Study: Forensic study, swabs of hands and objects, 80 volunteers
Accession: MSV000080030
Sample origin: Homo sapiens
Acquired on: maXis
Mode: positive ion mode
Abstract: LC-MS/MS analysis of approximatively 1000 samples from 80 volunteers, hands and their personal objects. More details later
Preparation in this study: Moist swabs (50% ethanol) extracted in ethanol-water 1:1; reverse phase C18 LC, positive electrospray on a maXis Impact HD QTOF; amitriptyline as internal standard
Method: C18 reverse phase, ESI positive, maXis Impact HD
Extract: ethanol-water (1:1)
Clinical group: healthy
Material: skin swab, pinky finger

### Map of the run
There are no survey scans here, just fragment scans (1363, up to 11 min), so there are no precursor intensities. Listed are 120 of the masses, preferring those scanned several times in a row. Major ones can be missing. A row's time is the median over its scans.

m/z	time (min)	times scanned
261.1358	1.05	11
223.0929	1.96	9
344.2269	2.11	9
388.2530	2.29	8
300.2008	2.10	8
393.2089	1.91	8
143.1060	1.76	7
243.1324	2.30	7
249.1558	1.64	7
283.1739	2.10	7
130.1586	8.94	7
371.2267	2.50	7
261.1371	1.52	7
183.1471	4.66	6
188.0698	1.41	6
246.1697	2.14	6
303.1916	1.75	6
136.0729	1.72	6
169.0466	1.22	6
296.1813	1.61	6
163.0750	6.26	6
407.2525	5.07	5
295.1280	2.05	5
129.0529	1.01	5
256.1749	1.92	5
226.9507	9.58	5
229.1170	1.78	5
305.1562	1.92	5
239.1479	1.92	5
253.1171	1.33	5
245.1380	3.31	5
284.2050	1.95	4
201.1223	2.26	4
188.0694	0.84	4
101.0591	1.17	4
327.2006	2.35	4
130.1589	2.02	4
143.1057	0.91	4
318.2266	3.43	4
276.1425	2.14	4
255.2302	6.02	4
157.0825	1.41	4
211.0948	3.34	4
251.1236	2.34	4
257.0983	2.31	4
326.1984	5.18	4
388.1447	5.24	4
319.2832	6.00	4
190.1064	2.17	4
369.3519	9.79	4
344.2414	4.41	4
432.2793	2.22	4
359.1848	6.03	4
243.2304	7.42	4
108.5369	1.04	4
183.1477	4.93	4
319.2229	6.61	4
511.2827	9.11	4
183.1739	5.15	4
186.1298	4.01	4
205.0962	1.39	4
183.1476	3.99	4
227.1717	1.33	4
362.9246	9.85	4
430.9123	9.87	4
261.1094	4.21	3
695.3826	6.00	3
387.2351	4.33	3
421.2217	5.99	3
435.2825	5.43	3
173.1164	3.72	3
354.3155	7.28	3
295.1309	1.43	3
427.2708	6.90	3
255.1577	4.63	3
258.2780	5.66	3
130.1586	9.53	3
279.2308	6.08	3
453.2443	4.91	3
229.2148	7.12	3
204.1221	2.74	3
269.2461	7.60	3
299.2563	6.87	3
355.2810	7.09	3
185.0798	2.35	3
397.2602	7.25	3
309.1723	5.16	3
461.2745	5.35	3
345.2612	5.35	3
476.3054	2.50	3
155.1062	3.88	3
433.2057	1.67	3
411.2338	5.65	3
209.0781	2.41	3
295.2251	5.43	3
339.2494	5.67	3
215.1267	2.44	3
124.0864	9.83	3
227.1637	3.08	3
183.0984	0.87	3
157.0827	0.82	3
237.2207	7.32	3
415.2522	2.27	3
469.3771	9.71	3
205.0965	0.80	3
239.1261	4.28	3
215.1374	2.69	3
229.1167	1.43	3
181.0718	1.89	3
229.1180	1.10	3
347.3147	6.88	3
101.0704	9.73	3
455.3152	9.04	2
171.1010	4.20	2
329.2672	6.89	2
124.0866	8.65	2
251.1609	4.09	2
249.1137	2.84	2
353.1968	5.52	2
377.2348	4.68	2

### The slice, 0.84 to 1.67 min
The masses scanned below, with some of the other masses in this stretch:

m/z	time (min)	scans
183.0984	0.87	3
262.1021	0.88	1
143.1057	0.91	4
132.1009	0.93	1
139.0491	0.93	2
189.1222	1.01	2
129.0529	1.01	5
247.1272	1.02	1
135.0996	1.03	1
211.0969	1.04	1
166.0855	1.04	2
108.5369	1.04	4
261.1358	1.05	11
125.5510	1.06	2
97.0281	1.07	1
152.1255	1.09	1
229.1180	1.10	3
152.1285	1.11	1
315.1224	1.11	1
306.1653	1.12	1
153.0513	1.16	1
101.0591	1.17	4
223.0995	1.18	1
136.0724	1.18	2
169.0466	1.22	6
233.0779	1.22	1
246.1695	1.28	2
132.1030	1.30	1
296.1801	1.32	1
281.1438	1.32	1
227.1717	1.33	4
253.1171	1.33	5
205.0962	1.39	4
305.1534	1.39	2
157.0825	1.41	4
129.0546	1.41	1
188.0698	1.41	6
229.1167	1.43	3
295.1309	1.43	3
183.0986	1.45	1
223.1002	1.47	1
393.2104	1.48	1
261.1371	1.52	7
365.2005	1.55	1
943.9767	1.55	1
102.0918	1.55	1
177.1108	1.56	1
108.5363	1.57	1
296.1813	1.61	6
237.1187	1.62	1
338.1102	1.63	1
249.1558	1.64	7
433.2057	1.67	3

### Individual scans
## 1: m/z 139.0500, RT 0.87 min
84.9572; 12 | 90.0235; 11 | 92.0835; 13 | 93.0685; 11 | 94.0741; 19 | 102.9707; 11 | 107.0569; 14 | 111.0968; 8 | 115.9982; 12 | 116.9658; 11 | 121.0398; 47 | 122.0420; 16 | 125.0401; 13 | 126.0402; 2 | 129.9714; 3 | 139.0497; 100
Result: Likely formula C6H6N2O2 ([M+H]+, ion C6H7N2O2+).

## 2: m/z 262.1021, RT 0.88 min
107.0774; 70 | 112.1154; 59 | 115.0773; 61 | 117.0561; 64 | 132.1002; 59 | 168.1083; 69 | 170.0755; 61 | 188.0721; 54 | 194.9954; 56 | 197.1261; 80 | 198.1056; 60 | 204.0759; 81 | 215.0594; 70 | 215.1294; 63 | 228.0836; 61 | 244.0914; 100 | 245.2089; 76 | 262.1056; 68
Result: Losses from the precursor: H2O to 244.0914. Formula: undetermined. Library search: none.

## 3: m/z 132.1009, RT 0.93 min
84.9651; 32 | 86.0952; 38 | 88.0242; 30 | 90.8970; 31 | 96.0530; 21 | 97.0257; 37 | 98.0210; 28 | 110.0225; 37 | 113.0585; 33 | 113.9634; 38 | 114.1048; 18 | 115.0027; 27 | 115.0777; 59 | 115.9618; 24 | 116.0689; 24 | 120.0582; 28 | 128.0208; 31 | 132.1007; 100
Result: The ion is C6H14NO2+. This scan alone may not settle the call. Some main peaks are unassigned, so the spectrum may be mixed.

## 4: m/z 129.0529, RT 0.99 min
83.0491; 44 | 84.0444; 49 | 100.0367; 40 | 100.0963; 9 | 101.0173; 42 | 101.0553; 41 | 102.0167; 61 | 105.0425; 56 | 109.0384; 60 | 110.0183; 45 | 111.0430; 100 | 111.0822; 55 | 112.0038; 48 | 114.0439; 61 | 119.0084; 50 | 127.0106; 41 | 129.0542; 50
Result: Losses from the precursor: H2O to 111.0430. Low-mass fragments fit 84.0444 C4H6NO+. Formula: undetermined. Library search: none.

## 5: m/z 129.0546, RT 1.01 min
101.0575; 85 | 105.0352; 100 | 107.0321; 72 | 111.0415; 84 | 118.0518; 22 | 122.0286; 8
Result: Ion formula probably C6H9O3+.

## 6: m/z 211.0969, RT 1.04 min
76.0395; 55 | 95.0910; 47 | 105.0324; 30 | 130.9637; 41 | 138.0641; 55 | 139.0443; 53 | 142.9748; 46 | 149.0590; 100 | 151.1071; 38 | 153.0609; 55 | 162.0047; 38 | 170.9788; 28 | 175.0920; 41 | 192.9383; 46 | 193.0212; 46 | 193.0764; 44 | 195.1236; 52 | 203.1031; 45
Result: Ion formula probably C11H15O4+. The call may need more than this one scan. Some main peaks are unassigned, so the spectrum may be mixed.

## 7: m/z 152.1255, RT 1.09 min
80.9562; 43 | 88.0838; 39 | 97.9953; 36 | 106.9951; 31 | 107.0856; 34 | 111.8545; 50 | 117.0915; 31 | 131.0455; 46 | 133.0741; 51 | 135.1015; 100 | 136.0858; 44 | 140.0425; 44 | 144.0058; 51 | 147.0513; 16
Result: Formula: undetermined. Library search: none.

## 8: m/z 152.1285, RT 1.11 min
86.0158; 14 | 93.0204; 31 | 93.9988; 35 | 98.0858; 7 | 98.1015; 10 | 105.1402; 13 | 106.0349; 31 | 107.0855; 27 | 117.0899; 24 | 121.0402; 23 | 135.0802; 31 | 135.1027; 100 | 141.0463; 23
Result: Losses from the precursor: NH3 to 135.1027. Formula: undetermined. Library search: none.

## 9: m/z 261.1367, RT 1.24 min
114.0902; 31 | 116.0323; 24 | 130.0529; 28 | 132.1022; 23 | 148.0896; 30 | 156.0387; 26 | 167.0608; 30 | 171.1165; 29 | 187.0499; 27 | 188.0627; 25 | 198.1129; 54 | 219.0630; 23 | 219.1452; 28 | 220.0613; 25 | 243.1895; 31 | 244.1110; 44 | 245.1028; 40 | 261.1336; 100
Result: Losses from the precursor: NH3 to 244.1110. Low-mass fragments fit 171.1165 C13H15+, 132.1022 C6H14NO2+. Formula: undetermined. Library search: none.

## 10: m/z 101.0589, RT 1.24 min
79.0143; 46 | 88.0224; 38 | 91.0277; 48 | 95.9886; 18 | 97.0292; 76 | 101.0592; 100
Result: Ion formula probably C5H9O2+. This scan alone may not settle the call. Some main peaks are unassigned, so the spectrum may be mixed.

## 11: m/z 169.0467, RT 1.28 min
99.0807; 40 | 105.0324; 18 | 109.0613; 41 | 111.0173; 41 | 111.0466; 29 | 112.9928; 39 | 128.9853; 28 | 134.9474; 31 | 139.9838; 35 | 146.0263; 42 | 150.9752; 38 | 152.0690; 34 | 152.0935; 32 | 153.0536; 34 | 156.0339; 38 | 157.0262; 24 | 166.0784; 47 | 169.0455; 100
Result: Ion formula probably C6H10NaO4+. This ion alone may not settle the call. Some main peaks are unassigned, so the spectrum may be mixed.

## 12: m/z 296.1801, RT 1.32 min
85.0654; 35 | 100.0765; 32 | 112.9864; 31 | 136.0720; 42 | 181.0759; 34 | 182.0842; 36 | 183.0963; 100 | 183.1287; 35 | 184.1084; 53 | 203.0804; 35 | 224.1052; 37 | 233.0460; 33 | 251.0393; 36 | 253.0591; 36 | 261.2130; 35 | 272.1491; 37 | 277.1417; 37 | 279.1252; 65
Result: Low-mass fragments fit 100.0765 C5H10NO+, 85.0654 C5H9O+. Formula: undetermined. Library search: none.

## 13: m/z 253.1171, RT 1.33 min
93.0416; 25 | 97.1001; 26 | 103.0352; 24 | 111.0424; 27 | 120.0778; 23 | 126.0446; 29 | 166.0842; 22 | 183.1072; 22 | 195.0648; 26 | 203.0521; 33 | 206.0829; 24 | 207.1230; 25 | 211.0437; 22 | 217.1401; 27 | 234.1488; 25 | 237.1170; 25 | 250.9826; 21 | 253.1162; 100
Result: Losses from the precursor: HCl to 217.1401. Low-mass fragments fit 97.1001 C7H13+. Formula: undetermined. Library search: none.

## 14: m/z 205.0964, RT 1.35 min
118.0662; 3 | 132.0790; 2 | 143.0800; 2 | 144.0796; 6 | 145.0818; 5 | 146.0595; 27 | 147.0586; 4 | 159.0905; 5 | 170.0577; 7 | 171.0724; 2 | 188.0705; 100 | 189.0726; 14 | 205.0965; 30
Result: [M+H]+ of C11H12N2O2, probably Tryptophan, NC(Cc1c[nH]c2ccccc12)C(=O)O. Likely class: Indoles and derivatives. This scan alone may not settle the call.
Ranked candidates for C11H12N2O2 [M+H]+:
- Tryptophan, NC(Cc1c[nH]c2ccccc12)C(=O)O, p=0.87
- not listed, p=0.13
Assigned peaks:
- 205.0965 C11H13N2O2+ (precursor)
- 188.0705 C11H10NO2+ (NH3 lost)
- 159.0905 C10H11N2+ tryptophan immonium
- 146.0595 C9H8NO+ (C2H5NO lost)
- 144.0796 C10H10N+ (CH3NO2 lost)

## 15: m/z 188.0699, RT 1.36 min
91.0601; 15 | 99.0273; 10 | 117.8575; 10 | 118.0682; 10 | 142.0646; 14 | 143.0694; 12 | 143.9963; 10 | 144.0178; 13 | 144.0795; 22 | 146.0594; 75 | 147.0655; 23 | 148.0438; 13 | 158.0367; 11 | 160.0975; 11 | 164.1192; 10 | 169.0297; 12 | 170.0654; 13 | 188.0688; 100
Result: Appears at about the same time as scan 14, and the two masses fit one molecule, C11H12N2O2, as [M+H]+ there and [M+H-NH3]+ here. The ion is then C11H10NO2+.

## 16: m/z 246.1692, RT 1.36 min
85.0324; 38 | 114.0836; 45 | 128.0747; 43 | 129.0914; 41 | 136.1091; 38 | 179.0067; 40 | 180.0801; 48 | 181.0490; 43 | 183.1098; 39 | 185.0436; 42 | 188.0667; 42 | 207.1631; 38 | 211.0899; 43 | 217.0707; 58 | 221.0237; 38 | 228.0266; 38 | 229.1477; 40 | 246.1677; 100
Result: Ion formula probably C12H24NO4+. Some main peaks are unassigned, so the spectrum may be mixed.

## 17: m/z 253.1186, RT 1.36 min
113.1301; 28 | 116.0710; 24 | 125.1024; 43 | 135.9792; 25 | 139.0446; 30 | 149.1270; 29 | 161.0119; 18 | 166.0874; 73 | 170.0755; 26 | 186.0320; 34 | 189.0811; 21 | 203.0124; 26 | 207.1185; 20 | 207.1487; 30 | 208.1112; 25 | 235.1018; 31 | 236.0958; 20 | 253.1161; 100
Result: Ion formula probably C12H17N2O4+. The call may need more than this one scan. Some main peaks are unassigned, so the spectrum may be mixed.

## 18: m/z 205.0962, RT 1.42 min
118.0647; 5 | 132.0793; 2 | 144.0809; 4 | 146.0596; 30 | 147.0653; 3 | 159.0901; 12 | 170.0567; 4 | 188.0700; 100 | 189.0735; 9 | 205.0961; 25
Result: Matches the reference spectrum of Tryptophan. Formula C11H12N2O2, ion [M+H]+, structure NC(Cc1c[nH]c2ccccc12)C(=O)O. The spectrum does not separate it from O=C(O)CNCc1c[nH]c2ccccc12. Class: Organoheterocyclic compounds / Indoles and derivatives.
Assigned peaks:
- 205.0961 C11H13N2O2+ (precursor)
- 188.0700 C11H10NO2+ (NH3 lost)
- 159.0901 C10H11N2+ (CH2O2 lost)
- 146.0596 C9H8NO+ (C2H5NO lost)
- 144.0809 C10H10N+ (CH3NO2 lost)
- 132.0793 C9H10N+ (C2H3NO2 lost)
- 118.0647 C8H8N+ (C3H5NO2 lost)

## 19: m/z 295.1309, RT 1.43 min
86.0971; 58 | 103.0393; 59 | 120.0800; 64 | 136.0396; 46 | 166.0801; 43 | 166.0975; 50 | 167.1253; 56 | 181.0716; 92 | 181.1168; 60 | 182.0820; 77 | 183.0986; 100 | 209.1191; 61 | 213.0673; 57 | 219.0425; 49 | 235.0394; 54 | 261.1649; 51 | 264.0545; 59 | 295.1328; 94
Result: Low-mass fragments fit 120.0800 C8H10N+, 103.0393 C4H7O3+, 86.0971 C5H12N+. Formula: undetermined. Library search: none.

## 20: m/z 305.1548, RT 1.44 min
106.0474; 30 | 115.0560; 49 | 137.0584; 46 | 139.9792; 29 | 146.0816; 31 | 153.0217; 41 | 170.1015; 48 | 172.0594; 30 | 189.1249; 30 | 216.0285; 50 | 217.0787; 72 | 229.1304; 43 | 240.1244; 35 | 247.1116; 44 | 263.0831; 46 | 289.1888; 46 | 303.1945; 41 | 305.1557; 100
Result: Low-mass fragments fit 146.0816 C6H12NO3+. Formula: undetermined. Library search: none.

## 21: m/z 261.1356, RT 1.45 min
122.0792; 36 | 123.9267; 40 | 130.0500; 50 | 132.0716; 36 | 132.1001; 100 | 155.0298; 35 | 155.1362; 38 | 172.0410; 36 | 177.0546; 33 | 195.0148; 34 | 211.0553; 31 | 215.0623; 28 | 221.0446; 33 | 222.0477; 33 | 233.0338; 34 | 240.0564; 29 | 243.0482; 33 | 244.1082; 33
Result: Losses from the precursor: NH3 to 244.1082. Formula: undetermined. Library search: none.

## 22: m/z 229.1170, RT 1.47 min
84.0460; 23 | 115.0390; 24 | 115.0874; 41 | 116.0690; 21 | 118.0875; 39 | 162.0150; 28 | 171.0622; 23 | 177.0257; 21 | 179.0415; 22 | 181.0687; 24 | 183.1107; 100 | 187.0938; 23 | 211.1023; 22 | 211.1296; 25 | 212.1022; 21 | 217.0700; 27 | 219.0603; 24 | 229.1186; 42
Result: Likely formula C10H16N2O4 ([M+H]+, ion C10H17N2O4+).

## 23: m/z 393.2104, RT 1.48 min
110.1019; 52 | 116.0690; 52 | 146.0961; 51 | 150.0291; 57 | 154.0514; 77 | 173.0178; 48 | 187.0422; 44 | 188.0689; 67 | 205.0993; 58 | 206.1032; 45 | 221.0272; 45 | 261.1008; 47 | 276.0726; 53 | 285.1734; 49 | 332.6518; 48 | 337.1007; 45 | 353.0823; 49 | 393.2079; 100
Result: Low-mass fragments fit 146.0961 C10H12N+. Formula: undetermined. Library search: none.

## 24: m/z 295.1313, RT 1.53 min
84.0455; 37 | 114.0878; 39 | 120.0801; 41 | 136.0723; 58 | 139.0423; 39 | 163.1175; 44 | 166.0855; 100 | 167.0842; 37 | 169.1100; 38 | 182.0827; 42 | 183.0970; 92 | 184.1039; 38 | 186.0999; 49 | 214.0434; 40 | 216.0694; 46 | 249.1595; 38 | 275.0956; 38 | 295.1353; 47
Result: Low-mass fragments fit 120.0801 C8H10N+. Candidate ion formulas, none certain: C11H23N2O5S+, score 0.45. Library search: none.

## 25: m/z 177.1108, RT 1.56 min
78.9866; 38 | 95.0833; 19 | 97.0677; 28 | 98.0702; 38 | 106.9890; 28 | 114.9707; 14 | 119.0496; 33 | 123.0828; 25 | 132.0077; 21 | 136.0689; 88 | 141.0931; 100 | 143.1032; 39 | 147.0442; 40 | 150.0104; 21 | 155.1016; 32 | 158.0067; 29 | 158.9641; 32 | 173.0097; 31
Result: Ion formula probably C8H17O4+. The call may need more than this one scan. Some main peaks are unassigned, so the spectrum may be mixed.

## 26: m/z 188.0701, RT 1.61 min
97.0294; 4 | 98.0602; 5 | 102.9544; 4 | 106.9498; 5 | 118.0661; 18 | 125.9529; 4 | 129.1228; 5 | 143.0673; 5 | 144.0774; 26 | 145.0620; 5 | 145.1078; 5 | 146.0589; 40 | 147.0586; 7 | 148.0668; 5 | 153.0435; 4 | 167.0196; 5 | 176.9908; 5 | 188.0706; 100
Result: This mass peaks at the same time as that of scan 14, and together they fit one molecule, C11H12N2O2, as [M+H]+ there and [M+H-NH3]+ here. So this ion is probably C11H10NO2+.

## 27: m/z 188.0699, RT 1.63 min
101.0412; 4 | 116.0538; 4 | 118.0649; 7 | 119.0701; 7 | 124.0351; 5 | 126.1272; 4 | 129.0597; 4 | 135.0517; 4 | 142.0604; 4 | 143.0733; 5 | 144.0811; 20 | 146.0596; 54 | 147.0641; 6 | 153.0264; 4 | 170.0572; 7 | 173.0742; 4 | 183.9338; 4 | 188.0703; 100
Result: This mass peaks at the same time as that of scan 14, and together they fit one molecule, C11H12N2O2, as [M+H]+ there and [M+H-NH3]+ here. That would make the ion C11H10NO2+.
Assigned peaks:
- 188.0703 C11H10NO2+ (precursor)
- 146.0596 C9H8NO+ (C2H2O lost)
- 144.0811 C10H10N+ (CO2 lost)
- 118.0649 C8H8N+ (C3H2O2 lost)

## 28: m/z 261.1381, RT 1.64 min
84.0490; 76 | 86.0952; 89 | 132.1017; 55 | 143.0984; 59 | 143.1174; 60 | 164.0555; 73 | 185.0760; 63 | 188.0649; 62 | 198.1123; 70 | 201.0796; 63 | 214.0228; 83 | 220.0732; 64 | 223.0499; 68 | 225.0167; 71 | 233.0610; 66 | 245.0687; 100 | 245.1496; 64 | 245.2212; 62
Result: Low-mass fragments fit 86.0952 C5H12N+. Formula: undetermined. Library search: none.

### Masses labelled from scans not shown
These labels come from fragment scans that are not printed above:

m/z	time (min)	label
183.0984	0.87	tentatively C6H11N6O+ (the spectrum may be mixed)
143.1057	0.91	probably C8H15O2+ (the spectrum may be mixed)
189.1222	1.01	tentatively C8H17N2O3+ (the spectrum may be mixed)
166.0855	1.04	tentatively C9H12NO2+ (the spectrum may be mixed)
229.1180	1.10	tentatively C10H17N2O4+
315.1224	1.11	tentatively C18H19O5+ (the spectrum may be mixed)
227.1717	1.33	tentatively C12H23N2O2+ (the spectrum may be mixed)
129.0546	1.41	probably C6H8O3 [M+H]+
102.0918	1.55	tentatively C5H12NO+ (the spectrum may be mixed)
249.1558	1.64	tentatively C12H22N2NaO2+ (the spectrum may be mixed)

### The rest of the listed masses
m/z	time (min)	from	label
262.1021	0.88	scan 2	unknown
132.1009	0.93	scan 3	probably C6H14NO2+ (the spectrum may be mixed)
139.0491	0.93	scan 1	probably C6H6N2O2 [M+H]+
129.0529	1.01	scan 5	tentatively C6H9O3+
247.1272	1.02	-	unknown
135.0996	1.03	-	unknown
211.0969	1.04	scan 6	tentatively C11H15O4+ (the spectrum may be mixed)
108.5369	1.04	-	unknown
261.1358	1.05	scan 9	unknown
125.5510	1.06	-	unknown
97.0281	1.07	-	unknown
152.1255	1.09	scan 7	unknown
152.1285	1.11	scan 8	unknown
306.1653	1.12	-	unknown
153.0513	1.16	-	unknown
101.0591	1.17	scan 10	tentatively C5H9O2+ (the spectrum may be mixed)
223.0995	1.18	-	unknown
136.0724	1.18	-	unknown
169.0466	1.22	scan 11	tentatively C6H10NaO4+ (the spectrum may be mixed)
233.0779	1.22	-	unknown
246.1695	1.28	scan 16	tentatively C12H24NO4+ (the spectrum may be mixed)
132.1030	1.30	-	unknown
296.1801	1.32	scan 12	unknown
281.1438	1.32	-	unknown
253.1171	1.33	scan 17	tentatively C12H17N2O4+ (the spectrum may be mixed)
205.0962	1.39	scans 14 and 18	likely Tryptophan, C11H12N2O2 [M+H]+
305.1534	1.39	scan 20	unknown
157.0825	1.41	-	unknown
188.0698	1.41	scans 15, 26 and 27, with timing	probably [M+H-NH3]+ of the molecule that gives 205.0962 (likely Tryptophan)
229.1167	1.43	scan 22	probably C10H16N2O4 [M+H]+
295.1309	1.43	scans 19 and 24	unknown
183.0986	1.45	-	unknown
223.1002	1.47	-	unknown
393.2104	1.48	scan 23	unknown
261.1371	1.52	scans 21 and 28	unknown
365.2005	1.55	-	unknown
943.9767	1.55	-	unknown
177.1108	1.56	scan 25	tentatively C8H17O4+ (the spectrum may be mixed)
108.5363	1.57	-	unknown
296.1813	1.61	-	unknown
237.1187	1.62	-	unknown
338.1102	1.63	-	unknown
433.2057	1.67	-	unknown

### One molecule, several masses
- At 1.39 min, 2 masses probably come from one molecule, likely Tryptophan (C11H12N2O2): 205.0962 [M+H]+ and 188.0698 [M+H-NH3]+.